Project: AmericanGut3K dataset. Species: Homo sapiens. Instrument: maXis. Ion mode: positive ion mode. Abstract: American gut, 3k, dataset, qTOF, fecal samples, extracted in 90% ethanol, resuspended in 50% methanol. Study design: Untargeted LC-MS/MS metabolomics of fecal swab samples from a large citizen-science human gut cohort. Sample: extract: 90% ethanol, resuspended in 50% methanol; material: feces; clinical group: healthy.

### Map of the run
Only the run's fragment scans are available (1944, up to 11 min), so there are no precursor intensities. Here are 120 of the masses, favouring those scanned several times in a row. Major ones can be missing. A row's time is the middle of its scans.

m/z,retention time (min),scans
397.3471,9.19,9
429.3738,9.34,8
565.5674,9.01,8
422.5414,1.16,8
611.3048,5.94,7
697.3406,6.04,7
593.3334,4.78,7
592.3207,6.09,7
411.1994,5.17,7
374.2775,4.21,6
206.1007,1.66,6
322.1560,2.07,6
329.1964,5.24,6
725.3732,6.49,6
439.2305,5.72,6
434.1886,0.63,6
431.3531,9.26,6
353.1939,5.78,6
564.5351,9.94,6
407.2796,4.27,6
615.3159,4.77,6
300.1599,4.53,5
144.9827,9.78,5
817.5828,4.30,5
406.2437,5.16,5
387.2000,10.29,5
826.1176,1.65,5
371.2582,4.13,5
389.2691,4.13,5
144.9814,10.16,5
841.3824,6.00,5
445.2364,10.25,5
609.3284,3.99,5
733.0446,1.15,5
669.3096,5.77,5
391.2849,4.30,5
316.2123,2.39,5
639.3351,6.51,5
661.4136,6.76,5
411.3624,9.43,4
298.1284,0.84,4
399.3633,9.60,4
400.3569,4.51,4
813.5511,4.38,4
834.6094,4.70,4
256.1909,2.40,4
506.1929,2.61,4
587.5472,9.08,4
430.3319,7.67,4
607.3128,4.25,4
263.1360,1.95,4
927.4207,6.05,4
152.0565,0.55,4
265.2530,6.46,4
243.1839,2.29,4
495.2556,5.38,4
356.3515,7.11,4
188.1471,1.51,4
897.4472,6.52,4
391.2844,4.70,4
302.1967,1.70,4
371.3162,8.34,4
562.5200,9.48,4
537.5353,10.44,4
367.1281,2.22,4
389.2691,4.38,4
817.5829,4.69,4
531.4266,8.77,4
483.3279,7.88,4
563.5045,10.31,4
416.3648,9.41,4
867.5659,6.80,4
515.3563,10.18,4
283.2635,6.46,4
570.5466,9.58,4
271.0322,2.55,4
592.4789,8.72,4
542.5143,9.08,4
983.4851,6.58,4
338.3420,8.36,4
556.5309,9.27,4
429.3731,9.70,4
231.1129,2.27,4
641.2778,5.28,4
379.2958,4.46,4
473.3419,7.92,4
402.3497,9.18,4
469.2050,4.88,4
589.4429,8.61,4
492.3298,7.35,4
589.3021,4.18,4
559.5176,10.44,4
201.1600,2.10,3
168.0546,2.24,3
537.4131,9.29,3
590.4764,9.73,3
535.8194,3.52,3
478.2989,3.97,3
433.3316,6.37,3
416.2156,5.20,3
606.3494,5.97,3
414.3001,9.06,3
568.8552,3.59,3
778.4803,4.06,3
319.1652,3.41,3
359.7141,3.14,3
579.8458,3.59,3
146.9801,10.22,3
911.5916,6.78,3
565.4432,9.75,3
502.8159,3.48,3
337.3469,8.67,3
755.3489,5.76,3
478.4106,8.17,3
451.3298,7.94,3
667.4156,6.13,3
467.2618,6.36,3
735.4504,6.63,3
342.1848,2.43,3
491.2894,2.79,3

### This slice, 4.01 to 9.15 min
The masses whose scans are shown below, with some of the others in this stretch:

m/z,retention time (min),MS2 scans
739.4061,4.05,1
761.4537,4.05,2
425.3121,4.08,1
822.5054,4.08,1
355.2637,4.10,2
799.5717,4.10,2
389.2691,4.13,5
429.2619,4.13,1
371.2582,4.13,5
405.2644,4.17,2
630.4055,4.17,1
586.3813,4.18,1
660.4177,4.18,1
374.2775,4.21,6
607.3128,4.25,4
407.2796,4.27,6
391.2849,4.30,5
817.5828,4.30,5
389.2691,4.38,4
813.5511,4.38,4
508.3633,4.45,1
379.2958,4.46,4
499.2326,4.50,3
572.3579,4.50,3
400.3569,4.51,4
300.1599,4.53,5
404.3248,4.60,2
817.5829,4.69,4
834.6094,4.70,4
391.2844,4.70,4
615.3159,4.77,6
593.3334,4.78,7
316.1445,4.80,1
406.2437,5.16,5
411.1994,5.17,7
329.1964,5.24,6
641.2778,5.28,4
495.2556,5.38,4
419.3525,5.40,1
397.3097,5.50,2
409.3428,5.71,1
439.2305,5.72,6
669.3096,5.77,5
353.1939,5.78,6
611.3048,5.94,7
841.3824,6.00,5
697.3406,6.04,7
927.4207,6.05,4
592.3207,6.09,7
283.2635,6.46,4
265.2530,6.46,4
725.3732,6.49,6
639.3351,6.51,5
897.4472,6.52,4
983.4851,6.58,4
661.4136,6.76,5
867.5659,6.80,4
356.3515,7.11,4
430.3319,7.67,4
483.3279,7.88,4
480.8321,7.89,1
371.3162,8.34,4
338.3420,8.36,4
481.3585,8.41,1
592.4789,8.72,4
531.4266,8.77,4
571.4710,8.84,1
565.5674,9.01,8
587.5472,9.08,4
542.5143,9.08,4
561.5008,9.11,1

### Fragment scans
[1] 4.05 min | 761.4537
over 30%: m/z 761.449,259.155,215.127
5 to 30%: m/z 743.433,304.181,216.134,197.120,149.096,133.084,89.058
Ion formula C35H69O17+; adduct and structure open. This scan alone may not settle the call.

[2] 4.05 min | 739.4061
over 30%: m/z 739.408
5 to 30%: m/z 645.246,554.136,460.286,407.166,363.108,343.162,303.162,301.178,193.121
Ion formula probably C33H64NaO16+. Another ion of the same compound would help confirm this.

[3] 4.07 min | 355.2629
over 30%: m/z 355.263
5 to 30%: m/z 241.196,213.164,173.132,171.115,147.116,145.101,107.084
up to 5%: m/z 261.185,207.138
Ion formula C24H35O2+; adduct and structure open. May be an in-source fragment. (p = 0.98).
Fragment ions: 355.263 = precursor; 261.185 = C17H25O2+ loss of C7H10; 241.196 = C18H25+; 213.164 = C16H21+; 207.138 = C13H19O2+; 173.132 = C13H17+; 147.116 = C11H15+; 145.101 = C11H13+

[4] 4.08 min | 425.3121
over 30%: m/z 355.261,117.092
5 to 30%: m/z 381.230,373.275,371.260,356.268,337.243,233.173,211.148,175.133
Ion formula probably C21H45O8+. This scan alone may not settle the call. Some main peaks are unassigned, so the spectrum may be mixed.

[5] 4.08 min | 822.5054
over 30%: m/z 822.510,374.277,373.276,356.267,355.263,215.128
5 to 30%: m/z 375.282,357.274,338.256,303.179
Ion formula C37H76NO18+; adduct and structure open. This scan alone may not settle the call.

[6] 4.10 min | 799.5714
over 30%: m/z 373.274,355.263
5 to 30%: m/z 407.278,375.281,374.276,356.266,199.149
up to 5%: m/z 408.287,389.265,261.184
Ion formula C48H79O9+; adduct and structure open. Another ion of the same compound would help confirm this. (p = 0.98).
Fragment ions: 407.278 = C24H39O5+; 373.274 = C24H37O3+; 355.263 = C24H35O2+

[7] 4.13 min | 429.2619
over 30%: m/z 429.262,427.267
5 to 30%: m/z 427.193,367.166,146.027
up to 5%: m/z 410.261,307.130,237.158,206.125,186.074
Ion formula probably C24H38NaO5+. This scan alone may not settle the call.

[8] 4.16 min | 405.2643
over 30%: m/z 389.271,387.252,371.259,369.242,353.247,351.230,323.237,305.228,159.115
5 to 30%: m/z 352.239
Ion C24H37O5+, likely [M+H]+ of C24H36O5; structure open.

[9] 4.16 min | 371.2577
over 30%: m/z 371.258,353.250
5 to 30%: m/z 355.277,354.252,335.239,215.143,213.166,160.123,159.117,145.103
Ion formula C24H35O3+; adduct and structure open.

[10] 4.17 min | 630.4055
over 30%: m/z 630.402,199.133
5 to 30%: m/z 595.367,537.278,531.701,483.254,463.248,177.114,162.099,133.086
Mass differences fit H2O + NH3 to 595.367. Small ions: 133.086 C6H13O3+. Commonly read as 133.086 (polyethylene glycol unit), though other structures fit.

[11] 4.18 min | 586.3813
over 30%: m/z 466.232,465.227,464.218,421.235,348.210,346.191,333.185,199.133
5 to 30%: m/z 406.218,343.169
Ion formula probably C27H56NO12+. This scan alone may not settle the call. Some main peaks are unassigned, so the spectrum may be mixed.

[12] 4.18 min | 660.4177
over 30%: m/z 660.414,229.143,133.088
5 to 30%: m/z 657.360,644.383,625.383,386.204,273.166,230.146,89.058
Ion formula probably C30H62NO14+.

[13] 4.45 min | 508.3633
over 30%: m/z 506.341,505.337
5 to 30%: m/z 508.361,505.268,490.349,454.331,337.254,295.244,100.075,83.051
Ion formula probably C29H50NO6+.

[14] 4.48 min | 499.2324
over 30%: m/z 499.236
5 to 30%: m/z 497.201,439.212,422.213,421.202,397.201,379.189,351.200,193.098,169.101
Mass differences fit C2H4O2 to 439.212. Small ions: 169.101 C13H13+.

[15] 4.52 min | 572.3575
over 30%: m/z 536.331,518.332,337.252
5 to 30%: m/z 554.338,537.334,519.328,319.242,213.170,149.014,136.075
Ion formula probably C33H50NO7+.

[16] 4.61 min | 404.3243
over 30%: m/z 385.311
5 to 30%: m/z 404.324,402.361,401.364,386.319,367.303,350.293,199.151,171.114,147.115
Ion formula probably C26H43O3+. What was isolated is the M+1 isotope of that ion.

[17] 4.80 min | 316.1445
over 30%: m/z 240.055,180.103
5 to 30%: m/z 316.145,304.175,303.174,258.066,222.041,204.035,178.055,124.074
Ion formula probably C17H19FN3O2+. This scan alone may not settle the call.

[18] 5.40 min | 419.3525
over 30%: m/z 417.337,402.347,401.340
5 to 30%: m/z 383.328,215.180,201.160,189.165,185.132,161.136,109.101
Small ions: 109.101 C8H13+.

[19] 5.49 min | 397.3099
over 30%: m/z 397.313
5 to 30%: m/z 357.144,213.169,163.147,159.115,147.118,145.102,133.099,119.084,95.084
Unassigned.

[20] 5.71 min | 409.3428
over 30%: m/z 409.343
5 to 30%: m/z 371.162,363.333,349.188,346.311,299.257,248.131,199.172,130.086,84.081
Tentatively the lipid FA 18:2 amide of lysine (C24H44N2O3, [M+H]+).

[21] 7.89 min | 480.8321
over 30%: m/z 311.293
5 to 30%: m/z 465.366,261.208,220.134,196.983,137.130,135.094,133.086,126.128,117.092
Small ions: 133.086 C6H13O3+, 126.128 C8H16N+, 117.092 C6H13O2+.

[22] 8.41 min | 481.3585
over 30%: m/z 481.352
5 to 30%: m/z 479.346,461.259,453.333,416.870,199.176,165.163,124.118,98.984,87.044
Small ions: 165.163 C12H21+, 87.044 C4H7O2+.

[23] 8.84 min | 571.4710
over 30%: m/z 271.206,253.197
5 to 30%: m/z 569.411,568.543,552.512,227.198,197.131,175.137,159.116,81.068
Ion formula probably C37H63O4+.

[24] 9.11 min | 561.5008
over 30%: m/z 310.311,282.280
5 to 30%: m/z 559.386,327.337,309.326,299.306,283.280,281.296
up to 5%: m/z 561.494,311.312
Tentative formulas, best first: C35H65N2O3+, score 0.54. The first would be C35H64N2O3 as [M+H]+. Under C35H65N2O3+: fragment formulas: 327.337 C20H43N2O+, 310.311 C20H40NO+, 309.326 C20H41N2+, 299.306 C18H39N2O+, 282.280 C18H36NO+, 281.296 C18H37N2+.

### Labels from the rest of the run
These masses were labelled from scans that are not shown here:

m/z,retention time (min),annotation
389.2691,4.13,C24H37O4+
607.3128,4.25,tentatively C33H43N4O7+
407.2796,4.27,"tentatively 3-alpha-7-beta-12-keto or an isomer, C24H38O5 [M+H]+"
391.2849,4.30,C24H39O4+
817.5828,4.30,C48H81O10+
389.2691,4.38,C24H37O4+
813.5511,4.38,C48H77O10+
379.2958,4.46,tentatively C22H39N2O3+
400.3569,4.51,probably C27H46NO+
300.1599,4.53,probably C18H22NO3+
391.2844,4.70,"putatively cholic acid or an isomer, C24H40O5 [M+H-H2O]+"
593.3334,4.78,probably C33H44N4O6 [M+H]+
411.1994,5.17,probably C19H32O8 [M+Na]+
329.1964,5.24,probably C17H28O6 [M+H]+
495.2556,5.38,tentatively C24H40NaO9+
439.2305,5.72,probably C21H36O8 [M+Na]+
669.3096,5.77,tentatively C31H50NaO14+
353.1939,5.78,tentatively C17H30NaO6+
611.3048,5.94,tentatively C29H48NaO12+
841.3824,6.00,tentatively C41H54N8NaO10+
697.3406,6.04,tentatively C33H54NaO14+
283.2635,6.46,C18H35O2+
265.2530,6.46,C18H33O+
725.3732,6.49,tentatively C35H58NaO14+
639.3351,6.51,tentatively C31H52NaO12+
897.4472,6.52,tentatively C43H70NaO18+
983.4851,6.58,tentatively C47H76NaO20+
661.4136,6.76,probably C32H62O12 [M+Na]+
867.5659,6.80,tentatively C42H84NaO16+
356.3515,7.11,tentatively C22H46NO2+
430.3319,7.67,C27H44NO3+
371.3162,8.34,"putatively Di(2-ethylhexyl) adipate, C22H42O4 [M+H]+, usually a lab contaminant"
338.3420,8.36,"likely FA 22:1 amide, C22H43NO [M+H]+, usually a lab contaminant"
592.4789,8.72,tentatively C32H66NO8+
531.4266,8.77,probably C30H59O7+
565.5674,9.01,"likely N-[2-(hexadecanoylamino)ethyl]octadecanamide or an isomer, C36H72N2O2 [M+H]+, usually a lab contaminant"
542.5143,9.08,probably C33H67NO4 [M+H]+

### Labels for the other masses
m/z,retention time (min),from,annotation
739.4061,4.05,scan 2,tentatively C33H64NaO16+
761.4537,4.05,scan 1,"probably C35H69O17+, in a PEG-type series, so probably a contaminant"
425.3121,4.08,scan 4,tentatively C21H45O8+ (the spectrum may be mixed)
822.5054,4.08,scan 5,probably C37H76NO18+
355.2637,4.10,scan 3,C24H35O2+
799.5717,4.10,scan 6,probably C48H79O9+
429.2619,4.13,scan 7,tentatively C24H38NaO5+
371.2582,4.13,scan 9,probably C24H35O3+
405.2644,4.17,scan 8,probably C24H36O5 [M+H]+
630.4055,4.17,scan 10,not assigned
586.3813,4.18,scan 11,tentatively C27H56NO12+ (the spectrum may be mixed)
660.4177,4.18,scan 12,tentatively C30H62NO14+
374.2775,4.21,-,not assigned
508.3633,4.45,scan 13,tentatively C29H50NO6+
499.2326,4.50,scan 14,not assigned
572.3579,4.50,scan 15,tentatively C33H50NO7+
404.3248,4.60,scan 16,perhaps an isotope peak of C26H43O3+
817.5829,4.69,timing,probably [2M+H]+ of the molecule that gives 391.2844 (putatively cholic acid or an isomer)
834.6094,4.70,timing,probably [2M+NH4]+ of the molecule that gives 391.2844 (putatively cholic acid or an isomer)
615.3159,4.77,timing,probably [M+Na]+ of the molecule that gives 593.3334 (C33H44N4O6)
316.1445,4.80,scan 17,tentatively C17H19FN3O2+
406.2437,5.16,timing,probably [M+NH4]+ of the molecule that gives 411.1994 (C19H32O8)
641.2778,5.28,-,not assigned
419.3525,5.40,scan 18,not assigned
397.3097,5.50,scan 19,not assigned
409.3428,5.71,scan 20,"tentatively FA 18:2 amide of lysine, C24H44N2O3 [M+H]+"
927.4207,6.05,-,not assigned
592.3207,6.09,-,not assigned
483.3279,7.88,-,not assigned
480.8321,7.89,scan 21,not assigned
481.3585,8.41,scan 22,not assigned
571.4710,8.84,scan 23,tentatively C37H63O4+
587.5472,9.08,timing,"probably [M+Na]+ of the molecule that gives 565.5674 (likely N-[2-(hexadecanoylamino)ethyl]octadecanamide or an isomer), usually a lab contaminant"
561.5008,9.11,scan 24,not assigned

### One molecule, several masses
- At 4.70 min, 3 masses probably come from one molecule, putatively cholic acid or an isomer (C24H40O5): 391.2844 [M+H-H2O]+, 817.5829 [2M+H]+ and 834.6094 [2M+NH4]+.
- At 4.78 min, 2 masses probably come from one molecule, C33H44N4O6: 593.3334 [M+H]+ and 615.3159 [M+Na]+.
- At 5.17 min, 2 masses probably come from one molecule, C19H32O8: 411.1994 [M+Na]+ and 406.2437 [M+NH4]+.
- At 9.01 min, 2 masses probably come from one molecule, likely N-[2-(hexadecanoylamino)ethyl]octadecanamide or an isomer (C36H72N2O2), usually a lab contaminant: 565.5674 [M+H]+ and 587.5472 [M+Na]+.